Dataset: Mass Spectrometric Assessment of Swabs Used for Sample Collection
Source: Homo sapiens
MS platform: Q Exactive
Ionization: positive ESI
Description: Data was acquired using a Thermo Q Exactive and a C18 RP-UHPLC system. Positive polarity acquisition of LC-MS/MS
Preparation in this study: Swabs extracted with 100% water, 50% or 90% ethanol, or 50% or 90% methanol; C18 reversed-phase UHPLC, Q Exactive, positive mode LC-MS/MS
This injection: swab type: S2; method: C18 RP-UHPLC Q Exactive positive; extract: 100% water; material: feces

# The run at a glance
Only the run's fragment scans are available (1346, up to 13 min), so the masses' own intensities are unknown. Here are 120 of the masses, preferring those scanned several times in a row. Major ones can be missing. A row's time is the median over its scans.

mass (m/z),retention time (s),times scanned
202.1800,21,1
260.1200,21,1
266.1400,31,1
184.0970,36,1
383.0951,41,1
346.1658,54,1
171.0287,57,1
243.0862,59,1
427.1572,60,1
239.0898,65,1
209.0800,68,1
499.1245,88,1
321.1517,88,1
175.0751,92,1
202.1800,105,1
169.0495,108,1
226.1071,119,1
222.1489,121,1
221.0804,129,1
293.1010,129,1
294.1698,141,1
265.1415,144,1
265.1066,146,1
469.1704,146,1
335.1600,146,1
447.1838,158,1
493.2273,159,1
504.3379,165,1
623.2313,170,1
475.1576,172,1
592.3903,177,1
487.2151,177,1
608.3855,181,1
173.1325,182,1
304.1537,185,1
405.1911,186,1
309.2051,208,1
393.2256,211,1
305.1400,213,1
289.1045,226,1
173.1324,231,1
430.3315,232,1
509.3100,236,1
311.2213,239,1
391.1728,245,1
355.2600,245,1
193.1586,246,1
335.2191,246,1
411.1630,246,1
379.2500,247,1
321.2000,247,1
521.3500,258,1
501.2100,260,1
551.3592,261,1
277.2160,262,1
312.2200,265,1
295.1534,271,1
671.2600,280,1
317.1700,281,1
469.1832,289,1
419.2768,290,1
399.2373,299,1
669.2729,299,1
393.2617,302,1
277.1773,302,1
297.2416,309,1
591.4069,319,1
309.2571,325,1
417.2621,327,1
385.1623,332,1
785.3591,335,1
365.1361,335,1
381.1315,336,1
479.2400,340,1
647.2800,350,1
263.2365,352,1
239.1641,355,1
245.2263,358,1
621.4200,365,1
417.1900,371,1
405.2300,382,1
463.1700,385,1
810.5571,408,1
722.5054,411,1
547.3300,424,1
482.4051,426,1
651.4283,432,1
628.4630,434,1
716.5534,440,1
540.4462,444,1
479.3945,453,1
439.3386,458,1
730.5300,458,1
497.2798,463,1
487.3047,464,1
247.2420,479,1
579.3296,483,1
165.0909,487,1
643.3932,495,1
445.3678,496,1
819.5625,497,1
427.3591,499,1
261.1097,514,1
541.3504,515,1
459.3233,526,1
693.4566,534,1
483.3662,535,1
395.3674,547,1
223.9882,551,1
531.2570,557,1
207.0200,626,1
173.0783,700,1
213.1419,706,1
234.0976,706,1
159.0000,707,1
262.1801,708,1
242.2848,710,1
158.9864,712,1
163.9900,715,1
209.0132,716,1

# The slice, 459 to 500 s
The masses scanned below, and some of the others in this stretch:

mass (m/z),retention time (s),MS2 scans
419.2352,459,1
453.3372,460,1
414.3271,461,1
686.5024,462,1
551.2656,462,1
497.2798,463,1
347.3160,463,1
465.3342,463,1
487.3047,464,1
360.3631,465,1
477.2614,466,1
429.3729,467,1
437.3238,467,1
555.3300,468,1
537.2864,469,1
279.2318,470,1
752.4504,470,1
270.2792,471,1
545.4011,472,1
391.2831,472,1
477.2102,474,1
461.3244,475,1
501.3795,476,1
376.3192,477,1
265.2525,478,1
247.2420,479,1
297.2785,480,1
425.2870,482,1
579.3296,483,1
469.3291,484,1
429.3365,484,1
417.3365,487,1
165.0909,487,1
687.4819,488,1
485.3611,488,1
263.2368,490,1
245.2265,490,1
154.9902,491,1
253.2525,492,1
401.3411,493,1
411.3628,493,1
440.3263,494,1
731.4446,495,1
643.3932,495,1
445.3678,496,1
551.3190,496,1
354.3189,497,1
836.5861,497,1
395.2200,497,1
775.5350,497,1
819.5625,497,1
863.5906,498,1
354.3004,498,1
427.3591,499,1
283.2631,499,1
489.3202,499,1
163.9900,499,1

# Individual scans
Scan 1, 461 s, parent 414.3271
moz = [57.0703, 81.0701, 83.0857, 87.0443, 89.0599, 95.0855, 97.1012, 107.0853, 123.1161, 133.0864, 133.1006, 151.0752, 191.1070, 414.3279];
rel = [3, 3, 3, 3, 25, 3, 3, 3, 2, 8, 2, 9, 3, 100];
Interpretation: Small ions: 133.1006 C10H13+, 133.0864 C6H13O3+, 107.0853 C8H11+, 97.1012 C7H13+, 95.0855 C7H11+, 89.0599 C4H9O2+, 87.0443 C4H7O2+, 83.0857 C6H11+, 81.0701 C6H9+, 57.0703 C4H9+.

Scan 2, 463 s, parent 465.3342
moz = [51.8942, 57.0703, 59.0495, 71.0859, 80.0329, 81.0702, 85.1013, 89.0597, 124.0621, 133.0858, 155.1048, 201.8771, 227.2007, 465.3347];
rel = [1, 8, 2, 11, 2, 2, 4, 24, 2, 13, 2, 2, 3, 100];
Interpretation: Small ions: 89.0597 C4H9O2+, 85.1013 C6H13+, 81.0702 C6H9+, 71.0859 C5H11+, 59.0495 C3H7O+, 57.0703 C4H9+.

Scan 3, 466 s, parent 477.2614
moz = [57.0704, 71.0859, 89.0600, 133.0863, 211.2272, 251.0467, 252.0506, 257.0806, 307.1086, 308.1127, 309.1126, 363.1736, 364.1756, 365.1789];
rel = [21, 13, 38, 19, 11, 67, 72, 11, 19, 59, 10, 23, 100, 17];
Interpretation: Small ions: 133.0863 C6H13O3+, 89.0600 C4H9O2+, 71.0859 C5H11+, 57.0704 C4H9+.

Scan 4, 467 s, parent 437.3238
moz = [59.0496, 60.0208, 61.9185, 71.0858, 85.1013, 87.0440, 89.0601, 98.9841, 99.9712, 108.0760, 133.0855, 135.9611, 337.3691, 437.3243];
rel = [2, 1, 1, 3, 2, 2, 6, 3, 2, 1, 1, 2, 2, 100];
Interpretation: Small ions: 89.0601 C4H9O2+, 87.0440 C4H7O2+, 85.1013 C6H13+, 71.0858 C5H11+, 59.0496 C3H7O+.

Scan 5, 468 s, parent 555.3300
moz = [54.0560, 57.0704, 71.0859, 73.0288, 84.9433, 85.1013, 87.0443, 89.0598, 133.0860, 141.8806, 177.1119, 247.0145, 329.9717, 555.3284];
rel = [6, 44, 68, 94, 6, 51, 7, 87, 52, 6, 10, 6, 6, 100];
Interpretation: Small ions: 133.0860 C6H13O3+, 89.0598 C4H9O2+, 87.0443 C4H7O2+, 85.1013 C6H13+, 73.0288 C3H5O2+, 71.0859 C5H11+, 57.0704 C4H9+. Ranked ion formulas (unconfirmed): C26H52O10P+ 0.39; C33H47O7+ 0.38.

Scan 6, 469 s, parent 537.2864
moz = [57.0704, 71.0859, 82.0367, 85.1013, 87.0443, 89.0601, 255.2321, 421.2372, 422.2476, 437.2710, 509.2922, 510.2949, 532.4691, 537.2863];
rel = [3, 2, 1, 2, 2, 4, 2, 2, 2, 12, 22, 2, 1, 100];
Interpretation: Precursor loses CO to 509.2922. Small ions: 89.0601 C4H9O2+, 87.0443 C4H7O2+, 85.1013 C6H13+, 71.0859 C5H11+, 57.0704 C4H9+. Ranked ion formulas (unconfirmed): C32H41O7+ 0.16.

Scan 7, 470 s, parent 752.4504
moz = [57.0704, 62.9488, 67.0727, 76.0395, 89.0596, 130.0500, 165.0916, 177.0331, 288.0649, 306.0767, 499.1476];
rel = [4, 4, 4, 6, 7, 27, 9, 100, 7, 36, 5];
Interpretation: Small ions: 165.0916 C10H13O2+, 130.0500 C5H8NO3+, 89.0596 C4H9O2+, 76.0395 C2H6NO2+. Ranked ion formulas (unconfirmed): C40H67NO10P+ 0.34; C47H62NO7+ 0.16.

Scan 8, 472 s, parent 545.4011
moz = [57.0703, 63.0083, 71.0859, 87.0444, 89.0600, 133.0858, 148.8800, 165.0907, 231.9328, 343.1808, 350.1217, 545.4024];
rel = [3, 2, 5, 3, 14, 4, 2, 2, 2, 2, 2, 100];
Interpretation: Ion C28H58NaO8+, likely [M+Na]+ of C28H58O8; structure open. Another ion of the same compound would help confirm this. Confidence 0.75.
Peak assignments: 545.4024: C28H58NaO8+ (precursor) | 165.0907: C10H13O2+ | 87.0444: C4H7O2+ | 71.0859: C5H11+ | 63.0083: CH3O3+ | 57.0703: C4H9+

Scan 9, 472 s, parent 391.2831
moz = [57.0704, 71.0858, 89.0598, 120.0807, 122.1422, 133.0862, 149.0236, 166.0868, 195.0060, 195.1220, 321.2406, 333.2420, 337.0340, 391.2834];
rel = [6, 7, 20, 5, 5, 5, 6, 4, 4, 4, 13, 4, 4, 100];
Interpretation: Small ions: 133.0862 C6H13O3+, 120.0807 C8H10N+, 89.0598 C4H9O2+, 71.0858 C5H11+, 57.0704 C4H9+.

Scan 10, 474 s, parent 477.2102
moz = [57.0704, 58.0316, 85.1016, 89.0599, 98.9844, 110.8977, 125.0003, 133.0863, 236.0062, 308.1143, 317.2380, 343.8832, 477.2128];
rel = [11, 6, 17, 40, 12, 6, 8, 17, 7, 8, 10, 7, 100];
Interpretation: Small ions: 133.0863 C6H13O3+, 89.0599 C4H9O2+, 85.1016 C6H13+, 57.0704 C4H9+.

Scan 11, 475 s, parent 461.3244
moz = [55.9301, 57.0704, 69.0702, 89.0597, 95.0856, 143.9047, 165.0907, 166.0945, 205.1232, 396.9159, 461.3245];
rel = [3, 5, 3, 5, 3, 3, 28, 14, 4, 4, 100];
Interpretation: Small ions: 95.0856 C7H11+, 89.0597 C4H9O2+, 69.0702 C5H9+, 57.0704 C4H9+.

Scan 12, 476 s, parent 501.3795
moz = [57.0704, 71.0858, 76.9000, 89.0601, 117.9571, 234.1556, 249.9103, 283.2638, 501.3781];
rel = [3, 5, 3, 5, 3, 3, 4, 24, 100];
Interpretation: Small ions: 89.0601 C4H9O2+, 71.0858 C5H11+, 57.0704 C4H9+. Ranked ion formulas (unconfirmed): C28H53O7+ 0.26.

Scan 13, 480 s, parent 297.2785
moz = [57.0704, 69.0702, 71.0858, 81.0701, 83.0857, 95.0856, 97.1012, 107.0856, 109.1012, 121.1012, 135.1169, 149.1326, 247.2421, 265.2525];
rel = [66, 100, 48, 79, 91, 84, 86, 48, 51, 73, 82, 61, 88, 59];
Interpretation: A weak lead: FA 18:1 methyl ester, C19H36O2, [M+H]+. Confidence 0.65.
Peak assignments: 265.2525: C18H33O+ | 247.2421: C18H31+ | 149.1326: C11H17+ | 135.1169: C10H15+ | 121.1012: C9H13+ | 109.1012: C8H13+ | 107.0856: C8H11+ | 97.1012: C7H13+ | 95.0856: C7H11+ | 83.0857: C6H11+ | 81.0701: C6H9+ | 71.0858: C5H11+ | 69.0702: C5H9+ | 57.0704: C4H9+

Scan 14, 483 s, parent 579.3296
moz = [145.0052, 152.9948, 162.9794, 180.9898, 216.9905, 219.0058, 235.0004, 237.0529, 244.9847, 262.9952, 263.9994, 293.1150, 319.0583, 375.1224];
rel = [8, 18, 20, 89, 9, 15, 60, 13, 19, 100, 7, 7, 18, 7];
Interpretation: Ion C28H52O10P+, likely [M+H]+ of C28H51O10P; structure open. Confidence 0.86.
Peak assignments: 293.1150: C12H22O6P+ | 262.9952: C8H8O8P+ | 244.9847: C8H6O7P+ | 237.0529: C8H14O6P+ | 235.0004: C7H8O7P+ | 219.0058: C7H8O6P+ | 216.9905: C7H6O6P+ | 180.9898: C4H6O6P+ | 162.9794: C4H4O5P+ | 152.9948: C3H6O5P+ | 145.0052: C5H6O3P+
Structure candidates for C28H51O10P [M+H]+, most likely first: CCCCOC(=O)CC(C(=O)OCCCC)P(=O)(OCCCC)C(CC(=O)OCCCC)C(=O)OCCCC (in silico): 0.18 | other: 0.82

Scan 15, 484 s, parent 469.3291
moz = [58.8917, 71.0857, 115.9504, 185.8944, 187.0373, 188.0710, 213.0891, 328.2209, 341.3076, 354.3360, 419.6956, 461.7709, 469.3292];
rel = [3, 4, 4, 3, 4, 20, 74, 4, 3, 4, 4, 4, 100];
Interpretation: Tentative composition C28H46NaO4+. Confidence 0.71.
Peak assignments: 469.3292: C28H46NaO4+ (precursor) | 213.0891: C12H14NaO2+ | 187.0373: C9H8NaO3+ | 71.0857: C5H11+

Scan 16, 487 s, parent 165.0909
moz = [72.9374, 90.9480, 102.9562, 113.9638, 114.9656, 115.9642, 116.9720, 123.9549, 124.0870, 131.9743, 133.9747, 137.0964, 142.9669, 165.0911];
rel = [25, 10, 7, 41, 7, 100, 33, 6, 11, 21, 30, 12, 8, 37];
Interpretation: Tentative composition C10H13O2+. Some main peaks are unassigned, so the spectrum may be mixed.

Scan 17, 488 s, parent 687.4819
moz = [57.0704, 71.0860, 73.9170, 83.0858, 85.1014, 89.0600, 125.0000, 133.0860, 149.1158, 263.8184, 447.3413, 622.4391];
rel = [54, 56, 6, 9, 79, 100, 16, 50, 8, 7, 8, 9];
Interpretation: Small ions: 133.0860 C6H13O3+, 89.0600 C4H9O2+, 85.1014 C6H13+, 83.0858 C6H11+, 71.0860 C5H11+, 57.0704 C4H9+. Ranked ion formulas (unconfirmed): C33H73N2O8P2+ 0.20.

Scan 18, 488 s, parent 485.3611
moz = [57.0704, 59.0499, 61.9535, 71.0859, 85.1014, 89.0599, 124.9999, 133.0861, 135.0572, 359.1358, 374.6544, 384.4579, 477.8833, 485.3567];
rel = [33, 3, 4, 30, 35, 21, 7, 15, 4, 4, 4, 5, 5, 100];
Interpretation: Small ions: 133.0861 C6H13O3+, 89.0599 C4H9O2+, 85.1014 C6H13+, 71.0859 C5H11+, 59.0499 C3H7O+, 57.0704 C4H9+.

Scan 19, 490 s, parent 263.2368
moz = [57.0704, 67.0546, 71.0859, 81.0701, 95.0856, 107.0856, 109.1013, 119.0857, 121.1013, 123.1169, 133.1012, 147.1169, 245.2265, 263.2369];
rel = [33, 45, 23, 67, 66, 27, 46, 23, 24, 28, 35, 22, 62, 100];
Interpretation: Ion formula C18H31O+; adduct and structure open. Confidence 1.00. Likely class: Fatty Acyls.
Peak assignments: 263.2369: C18H31O+ (precursor) | 245.2265: C18H29+ | 147.1169: C11H15+ | 133.1012: C10H13+ | 123.1169: C9H15+ | 121.1013: C9H13+ | 119.0857: C9H11+ | 109.1013: C8H13+ | 107.0856: C8H11+ | 95.0856: C7H11+ | 81.0701: C6H9+ | 71.0859: C5H11+ | 67.0546: C5H7+ | 57.0704: C4H9+

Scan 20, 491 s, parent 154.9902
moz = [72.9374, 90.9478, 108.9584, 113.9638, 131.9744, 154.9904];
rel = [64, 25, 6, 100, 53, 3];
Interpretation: Likely inorganic or metal-containing ion. Confidence 0.80.

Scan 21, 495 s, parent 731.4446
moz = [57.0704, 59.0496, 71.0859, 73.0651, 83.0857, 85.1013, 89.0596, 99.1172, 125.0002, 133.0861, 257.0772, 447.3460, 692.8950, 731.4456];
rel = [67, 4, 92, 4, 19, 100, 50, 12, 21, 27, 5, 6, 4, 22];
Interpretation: Small ions: 133.0861 C6H13O3+, 99.1172 C7H15+, 89.0596 C4H9O2+, 85.1013 C6H13+, 83.0857 C6H11+, 71.0859 C5H11+, 57.0704 C4H9+.

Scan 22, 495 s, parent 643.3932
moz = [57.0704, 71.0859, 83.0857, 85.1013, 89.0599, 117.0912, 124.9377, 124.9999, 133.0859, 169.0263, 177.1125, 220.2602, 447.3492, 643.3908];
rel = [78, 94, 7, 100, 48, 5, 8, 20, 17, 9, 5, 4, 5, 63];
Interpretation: Small ions: 133.0859 C6H13O3+, 89.0599 C4H9O2+, 85.1013 C6H13+, 83.0857 C6H11+, 71.0859 C5H11+, 57.0704 C4H9+.

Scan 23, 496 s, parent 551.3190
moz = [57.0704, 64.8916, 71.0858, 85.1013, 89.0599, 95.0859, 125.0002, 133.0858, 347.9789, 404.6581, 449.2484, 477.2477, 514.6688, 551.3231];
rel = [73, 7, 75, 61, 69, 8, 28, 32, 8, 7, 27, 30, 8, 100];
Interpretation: Small ions: 95.0859 C7H11+, 89.0599 C4H9O2+, 85.1013 C6H13+, 71.0858 C5H11+, 57.0704 C4H9+. Ranked ion formulas (unconfirmed): C28H48NaO9+ 0.49.

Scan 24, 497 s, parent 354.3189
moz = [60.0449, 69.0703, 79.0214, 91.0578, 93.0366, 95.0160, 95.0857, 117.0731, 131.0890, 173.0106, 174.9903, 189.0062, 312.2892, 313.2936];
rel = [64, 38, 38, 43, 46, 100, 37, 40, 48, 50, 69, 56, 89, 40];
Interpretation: Small ions: 95.0857 C7H11+, 69.0703 C5H9+, 60.0449 C2H6NO+.

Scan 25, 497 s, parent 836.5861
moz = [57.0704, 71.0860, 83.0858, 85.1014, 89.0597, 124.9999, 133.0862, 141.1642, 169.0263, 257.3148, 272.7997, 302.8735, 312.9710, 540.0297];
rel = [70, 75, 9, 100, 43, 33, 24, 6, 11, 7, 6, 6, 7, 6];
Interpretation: Small ions: 141.1642 C10H21+, 133.0862 C6H13O3+, 89.0597 C4H9O2+, 85.1014 C6H13+, 83.0858 C6H11+, 71.0860 C5H11+, 57.0704 C4H9+.

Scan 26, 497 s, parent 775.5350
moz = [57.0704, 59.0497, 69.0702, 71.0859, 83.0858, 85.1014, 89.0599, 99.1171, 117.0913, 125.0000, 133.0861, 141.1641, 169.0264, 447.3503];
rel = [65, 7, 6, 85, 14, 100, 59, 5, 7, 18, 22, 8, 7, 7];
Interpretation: Small ions: 141.1641 C10H21+, 133.0861 C6H13O3+, 117.0913 C6H13O2+, 99.1171 C7H15+, 89.0599 C4H9O2+, 85.1014 C6H13+, 83.0858 C6H11+, 71.0859 C5H11+, 69.0702 C5H9+, 59.0497 C3H7O+, 57.0704 C4H9+.

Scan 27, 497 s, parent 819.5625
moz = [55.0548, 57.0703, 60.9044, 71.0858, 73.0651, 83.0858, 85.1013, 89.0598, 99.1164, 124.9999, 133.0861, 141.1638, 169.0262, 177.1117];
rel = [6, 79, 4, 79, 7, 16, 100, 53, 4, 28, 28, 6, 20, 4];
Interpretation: Small ions: 141.1638 C10H21+, 133.0861 C6H13O3+, 89.0598 C4H9O2+, 85.1013 C6H13+, 83.0858 C6H11+, 73.0651 C4H9O+, 71.0858 C5H11+, 57.0703 C4H9+, 55.0548 C4H7+.

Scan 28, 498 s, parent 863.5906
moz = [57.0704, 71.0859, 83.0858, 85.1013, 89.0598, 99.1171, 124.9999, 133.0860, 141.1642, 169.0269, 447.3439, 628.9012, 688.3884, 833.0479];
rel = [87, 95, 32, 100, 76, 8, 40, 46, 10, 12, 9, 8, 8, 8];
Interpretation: Small ions: 141.1642 C10H21+, 133.0860 C6H13O3+, 99.1171 C7H15+, 89.0598 C4H9O2+, 85.1013 C6H13+, 83.0858 C6H11+, 71.0859 C5H11+, 57.0704 C4H9+.

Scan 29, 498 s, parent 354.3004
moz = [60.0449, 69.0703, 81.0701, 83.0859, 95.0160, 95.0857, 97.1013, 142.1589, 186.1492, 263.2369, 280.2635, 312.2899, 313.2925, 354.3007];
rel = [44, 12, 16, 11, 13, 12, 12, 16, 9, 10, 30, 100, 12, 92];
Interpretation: Ion C21H40NO3+, likely [M+H]+ of C21H39NO3; structure open. Confidence 0.75. Likely class: Fatty Acyls.
Peak assignments: 354.3007: C21H40NO3+ (precursor) | 312.2899: C19H38NO2+ | 280.2635: C18H34NO+ | 263.2369: C18H31O+ | 186.1492: C10H20NO2+ | 142.1589: C9H20N+ | 97.1013: C7H13+ | 95.0857: C7H11+ | 83.0859: C6H11+ | 81.0701: C6H9+ | 69.0703: C5H9+ | 60.0449: C2H6NO+
Structure candidates, most likely first: methyl 10-acetamido-9-hydroxyoctadecanoate, CCCCCCCCC(NC(C)=O)C(O)CCCCCCCC(=O)OC as [M+H-H2O]+: 0.18 | CCCCCCCCC1N=C(C)OC1CCCCCCCC(=O)OC as [M+H]+: 0.08 | methyl 8-[(2S,3R)-1-acetyl-3-octylaziridin-2-yl]octanoate, CCCCCCCCC1C(CCCCCCCC(=O)OC)N1C(C)=O as [M+H]+: 0.07 | CCCCCCCCC1OC(C)=NC1CCCCCCCC(=O)OC as [M+H]+: 0.06 | other: 0.61

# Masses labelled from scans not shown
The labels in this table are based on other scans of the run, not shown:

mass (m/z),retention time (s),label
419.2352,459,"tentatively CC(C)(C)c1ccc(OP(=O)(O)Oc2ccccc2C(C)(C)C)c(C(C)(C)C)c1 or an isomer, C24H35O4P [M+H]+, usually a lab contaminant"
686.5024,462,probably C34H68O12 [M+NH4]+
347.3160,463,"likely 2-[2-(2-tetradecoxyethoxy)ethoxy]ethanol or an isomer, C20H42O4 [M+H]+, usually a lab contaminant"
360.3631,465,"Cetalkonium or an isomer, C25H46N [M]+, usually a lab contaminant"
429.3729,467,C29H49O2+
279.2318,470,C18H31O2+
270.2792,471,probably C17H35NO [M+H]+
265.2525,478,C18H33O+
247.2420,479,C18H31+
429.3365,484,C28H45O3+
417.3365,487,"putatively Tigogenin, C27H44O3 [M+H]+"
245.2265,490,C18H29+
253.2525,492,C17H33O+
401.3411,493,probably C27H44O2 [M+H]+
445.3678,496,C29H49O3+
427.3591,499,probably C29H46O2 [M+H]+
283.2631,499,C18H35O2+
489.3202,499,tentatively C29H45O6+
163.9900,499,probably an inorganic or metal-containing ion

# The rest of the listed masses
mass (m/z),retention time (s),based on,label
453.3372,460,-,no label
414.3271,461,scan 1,no label
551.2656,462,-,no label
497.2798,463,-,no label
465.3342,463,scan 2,no label
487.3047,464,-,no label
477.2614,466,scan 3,no label
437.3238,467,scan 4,no label
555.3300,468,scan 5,no label
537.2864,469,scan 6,no label
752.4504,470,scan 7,no label
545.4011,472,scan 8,probably C28H58O8 [M+Na]+
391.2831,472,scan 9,no label
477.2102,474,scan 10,no label
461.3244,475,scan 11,no label
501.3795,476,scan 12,no label
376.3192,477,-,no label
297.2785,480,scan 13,"tentatively FA 18:1 methyl ester, C19H36O2 [M+H]+"
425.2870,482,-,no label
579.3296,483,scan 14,probably C28H51O10P [M+H]+
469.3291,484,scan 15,tentatively C28H46NaO4+
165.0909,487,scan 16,tentatively C10H13O2+ (the spectrum may be mixed)
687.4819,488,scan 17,no label
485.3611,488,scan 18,no label
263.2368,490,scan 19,C18H31O+
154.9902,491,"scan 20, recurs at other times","probably an inorganic or metal-containing ion (perhaps background, or a peak's tail)"
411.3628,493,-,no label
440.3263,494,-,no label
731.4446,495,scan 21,no label
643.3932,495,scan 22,no label
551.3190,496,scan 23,no label
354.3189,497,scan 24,no label
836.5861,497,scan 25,no label
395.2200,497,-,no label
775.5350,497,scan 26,no label
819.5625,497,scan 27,no label
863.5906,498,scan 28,no label
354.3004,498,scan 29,probably C21H39NO3 [M+H]+